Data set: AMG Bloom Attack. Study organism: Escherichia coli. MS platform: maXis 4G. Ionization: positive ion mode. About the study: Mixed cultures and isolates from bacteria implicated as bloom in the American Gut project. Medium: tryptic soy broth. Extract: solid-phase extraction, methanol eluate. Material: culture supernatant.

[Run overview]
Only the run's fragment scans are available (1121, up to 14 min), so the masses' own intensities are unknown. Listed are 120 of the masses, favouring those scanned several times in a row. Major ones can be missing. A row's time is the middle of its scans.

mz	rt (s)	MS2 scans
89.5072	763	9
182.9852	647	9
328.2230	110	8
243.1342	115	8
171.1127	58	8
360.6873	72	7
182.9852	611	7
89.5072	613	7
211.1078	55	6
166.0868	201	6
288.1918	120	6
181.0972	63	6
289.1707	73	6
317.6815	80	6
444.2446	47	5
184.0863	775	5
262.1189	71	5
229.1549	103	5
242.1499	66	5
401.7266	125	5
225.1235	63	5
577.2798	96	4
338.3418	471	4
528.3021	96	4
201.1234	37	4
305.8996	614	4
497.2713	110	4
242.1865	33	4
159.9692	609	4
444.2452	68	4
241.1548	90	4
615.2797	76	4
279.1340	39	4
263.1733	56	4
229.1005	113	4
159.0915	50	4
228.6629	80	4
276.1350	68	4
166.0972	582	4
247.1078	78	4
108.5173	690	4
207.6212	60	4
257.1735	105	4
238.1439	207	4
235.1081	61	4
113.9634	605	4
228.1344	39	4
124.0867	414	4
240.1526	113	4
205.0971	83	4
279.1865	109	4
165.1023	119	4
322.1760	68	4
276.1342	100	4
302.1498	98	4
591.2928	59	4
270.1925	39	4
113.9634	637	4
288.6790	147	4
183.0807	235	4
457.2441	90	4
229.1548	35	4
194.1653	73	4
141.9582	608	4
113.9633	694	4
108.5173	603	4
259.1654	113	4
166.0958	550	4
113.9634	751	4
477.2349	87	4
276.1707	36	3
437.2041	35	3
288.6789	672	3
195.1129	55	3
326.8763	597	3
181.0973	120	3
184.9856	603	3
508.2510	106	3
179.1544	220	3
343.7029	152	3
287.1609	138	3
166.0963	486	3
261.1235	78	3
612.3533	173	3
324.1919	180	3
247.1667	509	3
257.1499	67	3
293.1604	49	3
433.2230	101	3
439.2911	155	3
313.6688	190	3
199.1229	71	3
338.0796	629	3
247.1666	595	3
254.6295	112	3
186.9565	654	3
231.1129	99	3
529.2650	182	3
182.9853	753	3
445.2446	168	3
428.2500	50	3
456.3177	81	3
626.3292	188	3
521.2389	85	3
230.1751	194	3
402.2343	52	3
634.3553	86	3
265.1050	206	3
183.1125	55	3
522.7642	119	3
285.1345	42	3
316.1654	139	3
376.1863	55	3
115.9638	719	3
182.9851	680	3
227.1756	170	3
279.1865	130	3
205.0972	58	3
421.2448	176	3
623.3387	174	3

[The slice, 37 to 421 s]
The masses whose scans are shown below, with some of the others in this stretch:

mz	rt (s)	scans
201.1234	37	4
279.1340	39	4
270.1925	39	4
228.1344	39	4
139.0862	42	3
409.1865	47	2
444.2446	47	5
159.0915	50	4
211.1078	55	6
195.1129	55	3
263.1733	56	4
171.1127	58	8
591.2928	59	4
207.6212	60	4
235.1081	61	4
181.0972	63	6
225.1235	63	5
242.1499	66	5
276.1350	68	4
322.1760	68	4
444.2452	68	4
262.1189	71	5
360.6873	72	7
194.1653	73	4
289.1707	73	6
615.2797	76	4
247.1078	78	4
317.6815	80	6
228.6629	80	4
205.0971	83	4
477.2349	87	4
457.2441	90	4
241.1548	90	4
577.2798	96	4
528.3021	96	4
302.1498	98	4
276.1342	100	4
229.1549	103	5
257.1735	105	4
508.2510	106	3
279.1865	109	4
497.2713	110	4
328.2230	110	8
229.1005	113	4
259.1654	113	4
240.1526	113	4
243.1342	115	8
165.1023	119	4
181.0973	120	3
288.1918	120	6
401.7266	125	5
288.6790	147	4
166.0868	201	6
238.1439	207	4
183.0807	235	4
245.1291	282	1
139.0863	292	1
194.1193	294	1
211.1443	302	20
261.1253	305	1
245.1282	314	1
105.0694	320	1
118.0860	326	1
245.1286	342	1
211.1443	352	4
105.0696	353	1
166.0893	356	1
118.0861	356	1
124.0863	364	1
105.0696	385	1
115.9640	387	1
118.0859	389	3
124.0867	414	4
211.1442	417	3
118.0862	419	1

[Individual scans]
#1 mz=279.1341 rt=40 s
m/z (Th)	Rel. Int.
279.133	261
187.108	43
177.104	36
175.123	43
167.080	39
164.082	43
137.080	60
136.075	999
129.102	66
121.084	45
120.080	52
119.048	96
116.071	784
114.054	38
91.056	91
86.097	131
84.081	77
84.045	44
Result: Level 3: C14H18N2O4 | [M+H]+ | tyrosyl-proline or isomer | NC(Cc1ccc(O)cc1)C(=O)N1CCCC1C(=O)O. Class: Carboxylic acids and derivatives.

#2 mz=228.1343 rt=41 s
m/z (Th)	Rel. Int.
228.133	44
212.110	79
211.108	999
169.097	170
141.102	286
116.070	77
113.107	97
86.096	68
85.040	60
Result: Ion C10H18N3O3+, likely [M+H]+ of C10H17N3O3; structure open. Likely class: Carboxylic acids and derivatives.
Chance of each structure for C10H17N3O3 [M+H]+:
  0.39 Cordycedipeptide A, CCC(C)C1NC(=O)C(CC(N)=O)NC1=O
  0.20 CC(C)CC1NC(=O)C(CC(N)=O)NC1=O
  0.41 other

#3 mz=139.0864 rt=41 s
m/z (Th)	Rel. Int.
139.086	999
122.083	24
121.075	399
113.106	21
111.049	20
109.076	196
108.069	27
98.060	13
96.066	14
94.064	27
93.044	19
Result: Ion C7H11N2O+, likely [M+H]+ of C7H10N2O; structure open.
Chance of each structure for C7H10N2O [M+H]+:
  0.23 2-(3-methylpyrazin-2-yl)ethanol, Cc1nccnc1CCO
  0.21 2-(6-methylpyrazin-2-yl)ethanol, Cc1cncc(CCO)n1
  0.05 2-(5-methylpyrazin-2-yl)ethanol, Cc1cnc(CCO)cn1
  0.03 3-(2-methyl-1H-imidazol-5-yl)prop-2-en-1-ol, Cc1ncc(C=CCO)[nH]1
  0.48 other

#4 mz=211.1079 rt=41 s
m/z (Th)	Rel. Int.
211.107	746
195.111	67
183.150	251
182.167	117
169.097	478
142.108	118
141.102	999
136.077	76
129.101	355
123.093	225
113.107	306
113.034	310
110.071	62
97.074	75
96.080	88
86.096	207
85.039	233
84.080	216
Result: Best ion formula, uncertain: C10H15N2O3+.

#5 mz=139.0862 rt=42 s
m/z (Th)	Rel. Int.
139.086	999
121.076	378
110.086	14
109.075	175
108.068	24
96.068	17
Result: Ion C7H11N2O+, likely [M+H]+ of C7H10N2O; structure open.
Chance of each structure for C7H10N2O [M+H]+:
  0.23 2-(3-methylpyrazin-2-yl)ethanol, Cc1nccnc1CCO
  0.21 2-(6-methylpyrazin-2-yl)ethanol, Cc1cncc(CCO)n1
  0.05 2-(5-methylpyrazin-2-yl)ethanol, Cc1cnc(CCO)cn1
  0.03 3-(2-methyl-1H-imidazol-5-yl)prop-2-en-1-ol, Cc1ncc(C=CCO)[nH]1
  0.48 other

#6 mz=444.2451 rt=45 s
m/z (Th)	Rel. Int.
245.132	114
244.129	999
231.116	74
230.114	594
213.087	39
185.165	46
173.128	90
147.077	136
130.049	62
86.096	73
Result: Ion C19H34N5O7+, likely [M+H]+ of C19H33N5O7; structure open.
Chance of each structure for C19H33N5O7 [M+H]+:
  0.09 CCC(C)C(NC(=O)C(N)CO)C(=O)N1CCCC1C(=O)NC(CCC(N)=O)C(=O)O (in silico)
  0.06 CC(C)CC(NC(=O)C(N)CO)C(=O)N1CCCC1C(=O)NC(CCC(N)=O)C(=O)O (in silico)
  0.85 other

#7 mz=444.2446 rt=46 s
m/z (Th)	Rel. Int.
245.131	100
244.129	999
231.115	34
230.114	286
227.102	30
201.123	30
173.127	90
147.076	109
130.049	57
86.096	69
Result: Ion C19H34N5O7+, likely [M+H]+ of C19H33N5O7; structure open.
Chance of each structure for C19H33N5O7 [M+H]+:
  0.13 CCC(C)C(NC(=O)C(N)CO)C(=O)N1CCCC1C(=O)NC(CCC(N)=O)C(=O)O (in silico)
  0.06 CC(C)CC(NC(=O)C(N)CO)C(=O)N1CCCC1C(=O)NC(CCC(N)=O)C(=O)O (in silico)
  0.81 other

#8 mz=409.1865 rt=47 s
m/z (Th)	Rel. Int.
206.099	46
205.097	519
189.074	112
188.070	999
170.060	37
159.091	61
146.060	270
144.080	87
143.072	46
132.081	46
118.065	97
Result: Composition C22H25N4O4+; not identified further. Likely class: Indoles and derivatives.

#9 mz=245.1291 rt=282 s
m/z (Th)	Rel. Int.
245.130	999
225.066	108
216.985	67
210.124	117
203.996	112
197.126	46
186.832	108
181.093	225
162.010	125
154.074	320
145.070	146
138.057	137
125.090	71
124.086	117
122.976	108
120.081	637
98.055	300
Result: Ion C14H17N2O2+, likely [M+H]+ of C14H16N2O2; structure open.

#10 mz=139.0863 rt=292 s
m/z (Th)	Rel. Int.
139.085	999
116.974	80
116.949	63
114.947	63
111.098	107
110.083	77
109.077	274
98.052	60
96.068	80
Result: Ion C7H11N2O+, likely [M+H]+ of C7H10N2O; structure open.

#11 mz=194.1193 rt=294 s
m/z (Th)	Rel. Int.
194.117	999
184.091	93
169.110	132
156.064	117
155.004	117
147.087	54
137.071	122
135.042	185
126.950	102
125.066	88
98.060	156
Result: Best ion formula, uncertain: C11H16NO2+. A better scan would help confirm this.

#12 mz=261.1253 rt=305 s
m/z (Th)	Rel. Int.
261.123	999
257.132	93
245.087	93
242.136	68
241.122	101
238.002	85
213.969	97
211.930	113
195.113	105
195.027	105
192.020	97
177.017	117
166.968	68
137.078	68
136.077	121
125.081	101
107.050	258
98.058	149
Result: Best ion formula, uncertain: C14H17N2O3+. A better scan would help confirm this.

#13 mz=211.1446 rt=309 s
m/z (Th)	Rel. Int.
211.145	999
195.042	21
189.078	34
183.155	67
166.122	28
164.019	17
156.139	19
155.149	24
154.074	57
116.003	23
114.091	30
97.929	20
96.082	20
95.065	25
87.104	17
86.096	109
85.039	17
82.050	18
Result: Best ion formula, uncertain: C11H19N2O2+.

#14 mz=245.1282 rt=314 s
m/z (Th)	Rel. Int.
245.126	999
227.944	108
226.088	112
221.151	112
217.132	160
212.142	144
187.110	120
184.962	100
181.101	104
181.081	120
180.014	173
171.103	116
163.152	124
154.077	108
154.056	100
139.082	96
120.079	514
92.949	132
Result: Best ion formula, uncertain: C14H17N2O2+.

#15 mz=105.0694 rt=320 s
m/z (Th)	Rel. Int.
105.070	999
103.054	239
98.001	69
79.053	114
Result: Composition C8H9+; not identified further.

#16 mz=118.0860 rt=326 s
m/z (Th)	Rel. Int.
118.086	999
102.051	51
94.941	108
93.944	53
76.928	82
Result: Best ion formula, uncertain: C5H12NO2+.

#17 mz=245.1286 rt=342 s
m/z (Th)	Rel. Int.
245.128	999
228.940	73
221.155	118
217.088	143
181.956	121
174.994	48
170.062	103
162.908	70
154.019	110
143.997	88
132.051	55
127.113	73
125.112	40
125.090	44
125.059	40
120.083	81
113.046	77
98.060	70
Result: Composition C14H17N2O2+; not identified further. A better scan would help confirm this.

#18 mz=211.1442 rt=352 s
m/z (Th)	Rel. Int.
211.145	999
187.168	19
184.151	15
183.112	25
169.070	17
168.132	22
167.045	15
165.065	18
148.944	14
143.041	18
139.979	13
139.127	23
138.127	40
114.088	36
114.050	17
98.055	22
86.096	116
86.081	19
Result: Composition C11H19N2O2+; not identified further.

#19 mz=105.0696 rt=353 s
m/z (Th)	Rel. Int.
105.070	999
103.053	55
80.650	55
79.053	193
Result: Composition C8H9+; not identified further.
Chance of each structure for C8H10O [M+H-H2O]+:
  0.29 1-Phenylethanol, CC(O)c1ccccc1
  0.04 1-ethenylcyclohexa-2,4-dien-1-ol, C=CC1(O)C=CC=CC1
  0.67 other

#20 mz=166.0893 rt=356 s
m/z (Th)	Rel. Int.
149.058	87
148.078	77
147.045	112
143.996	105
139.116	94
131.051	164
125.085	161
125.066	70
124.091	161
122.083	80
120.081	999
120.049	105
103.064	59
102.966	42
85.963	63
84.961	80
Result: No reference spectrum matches. No formula scored well. Precursor loses H2O + NH3 to 131.051.

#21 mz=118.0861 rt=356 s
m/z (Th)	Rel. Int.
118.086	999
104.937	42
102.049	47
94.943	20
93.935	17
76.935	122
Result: Best ion formula, uncertain: C5H12NO2+.

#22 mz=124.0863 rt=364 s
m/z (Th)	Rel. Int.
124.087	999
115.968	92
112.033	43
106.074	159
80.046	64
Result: Best ion formula, uncertain: C6H10N3+. A better scan would help confirm this.

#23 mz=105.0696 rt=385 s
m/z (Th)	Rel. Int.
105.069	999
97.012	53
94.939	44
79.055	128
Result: Best ion formula, uncertain: C8H9+.

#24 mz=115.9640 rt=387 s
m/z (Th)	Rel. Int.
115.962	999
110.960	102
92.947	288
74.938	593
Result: Reads as inorganic or metal-containing ion.

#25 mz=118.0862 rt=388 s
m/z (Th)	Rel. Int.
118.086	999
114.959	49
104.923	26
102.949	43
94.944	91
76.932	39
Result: Best ion formula, uncertain: C5H12NO2+.

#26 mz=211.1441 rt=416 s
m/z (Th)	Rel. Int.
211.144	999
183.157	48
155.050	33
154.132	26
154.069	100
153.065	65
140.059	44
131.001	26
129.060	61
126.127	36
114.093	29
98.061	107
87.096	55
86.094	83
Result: [M+H]+ of C11H18N2O2; a weak lead is Cyclo(proline-leucine), CC(C)CC1NC(=O)C2CCCN2C1=O or something close to it.

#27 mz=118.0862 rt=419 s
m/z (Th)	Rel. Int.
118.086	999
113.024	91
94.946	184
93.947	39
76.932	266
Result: Composition C5H12NO2+; not identified further. A better scan would help confirm this.

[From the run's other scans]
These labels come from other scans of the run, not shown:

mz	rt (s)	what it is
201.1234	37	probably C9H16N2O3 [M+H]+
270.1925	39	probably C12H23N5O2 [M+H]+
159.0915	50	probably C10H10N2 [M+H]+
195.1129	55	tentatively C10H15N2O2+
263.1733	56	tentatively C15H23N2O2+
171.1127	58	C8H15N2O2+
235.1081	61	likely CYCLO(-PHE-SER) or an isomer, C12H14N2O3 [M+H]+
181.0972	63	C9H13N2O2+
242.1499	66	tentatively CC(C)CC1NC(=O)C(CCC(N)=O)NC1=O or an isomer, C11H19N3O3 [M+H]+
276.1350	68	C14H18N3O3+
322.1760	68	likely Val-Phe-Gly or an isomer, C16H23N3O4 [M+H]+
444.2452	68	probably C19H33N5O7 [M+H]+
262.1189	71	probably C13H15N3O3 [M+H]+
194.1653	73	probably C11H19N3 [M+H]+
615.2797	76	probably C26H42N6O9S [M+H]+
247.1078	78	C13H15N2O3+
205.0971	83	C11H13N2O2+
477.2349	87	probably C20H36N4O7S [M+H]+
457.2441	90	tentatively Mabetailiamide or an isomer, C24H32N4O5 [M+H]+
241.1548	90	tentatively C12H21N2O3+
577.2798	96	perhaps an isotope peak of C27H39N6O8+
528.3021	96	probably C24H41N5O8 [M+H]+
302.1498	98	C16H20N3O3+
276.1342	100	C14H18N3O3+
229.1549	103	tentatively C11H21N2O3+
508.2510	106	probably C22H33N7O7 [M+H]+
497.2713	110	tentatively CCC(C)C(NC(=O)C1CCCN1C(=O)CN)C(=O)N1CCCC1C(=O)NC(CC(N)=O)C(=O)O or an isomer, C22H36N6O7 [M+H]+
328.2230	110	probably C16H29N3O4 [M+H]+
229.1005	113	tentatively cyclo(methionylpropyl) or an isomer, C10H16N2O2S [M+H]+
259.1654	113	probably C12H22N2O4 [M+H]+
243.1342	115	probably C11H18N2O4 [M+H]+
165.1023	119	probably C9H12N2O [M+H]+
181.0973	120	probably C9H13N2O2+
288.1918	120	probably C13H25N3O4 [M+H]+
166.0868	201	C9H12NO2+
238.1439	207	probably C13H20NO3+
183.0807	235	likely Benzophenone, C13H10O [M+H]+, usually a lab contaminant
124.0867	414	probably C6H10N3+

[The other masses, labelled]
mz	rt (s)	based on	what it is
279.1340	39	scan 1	tentatively tyrosyl-proline or an isomer, C14H18N2O4 [M+H]+
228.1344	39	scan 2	probably C10H17N3O3 [M+H]+
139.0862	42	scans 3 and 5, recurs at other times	probably C7H10N2O [M+H]+ (perhaps background, or a peak's tail)
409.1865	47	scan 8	C22H25N4O4+
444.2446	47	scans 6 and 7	probably C19H33N5O7 [M+H]+
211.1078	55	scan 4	tentatively C10H15N2O3+
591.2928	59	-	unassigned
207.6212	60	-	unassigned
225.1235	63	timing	probably [M+H-NH3]+ of the molecule that gives 242.1499 (tentatively CC(C)CC1NC(=O)C(CCC(N)=O)NC1=O or an isomer)
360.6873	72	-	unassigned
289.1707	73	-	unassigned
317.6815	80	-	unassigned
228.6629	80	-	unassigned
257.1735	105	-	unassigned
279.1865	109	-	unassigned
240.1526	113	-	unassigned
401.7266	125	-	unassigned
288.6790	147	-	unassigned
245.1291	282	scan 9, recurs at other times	probably C14H16N2O2 [M+H]+ (perhaps background, or a peak's tail)
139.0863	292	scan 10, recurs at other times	probably C7H10N2O [M+H]+ (perhaps background, or a peak's tail)
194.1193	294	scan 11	tentatively C11H16NO2+
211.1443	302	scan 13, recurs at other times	tentatively C11H19N2O2+ (perhaps background, or a peak's tail)
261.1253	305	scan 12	tentatively C14H17N2O3+
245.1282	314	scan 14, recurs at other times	tentatively C14H17N2O2+ (perhaps background, or a peak's tail)
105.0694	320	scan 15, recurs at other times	probably C8H9+ (perhaps background, or a peak's tail)
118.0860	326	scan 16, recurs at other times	tentatively C5H12NO2+ (perhaps background, or a peak's tail)
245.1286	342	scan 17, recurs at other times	probably C14H17N2O2+ (perhaps background, or a peak's tail)
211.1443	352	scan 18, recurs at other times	probably C11H19N2O2+ (perhaps background, or a peak's tail)
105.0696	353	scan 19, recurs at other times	C8H9+ (perhaps background, or a peak's tail)
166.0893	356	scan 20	unassigned
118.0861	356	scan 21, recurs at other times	tentatively C5H12NO2+ (perhaps background, or a peak's tail)
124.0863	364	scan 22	tentatively C6H10N3+
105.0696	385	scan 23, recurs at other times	tentatively C8H9+ (perhaps background, or a peak's tail)
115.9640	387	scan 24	probably an inorganic or metal-containing ion
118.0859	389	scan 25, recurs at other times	tentatively C5H12NO2+ (perhaps background, or a peak's tail)
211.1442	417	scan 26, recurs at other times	tentatively Cyclo(proline-leucine) or an isomer, C11H18N2O2 [M+H]+ (perhaps background, or a peak's tail)
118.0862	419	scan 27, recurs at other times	probably C5H12NO2+ (perhaps background, or a peak's tail)

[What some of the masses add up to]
- At 66 s, 2 masses probably come from one molecule, tentatively CC(C)CC1NC(=O)C(CCC(N)=O)NC1=O or an isomer (C11H19N3O3): 242.1499 [M+H]+ and 225.1235 [M+H-NH3]+.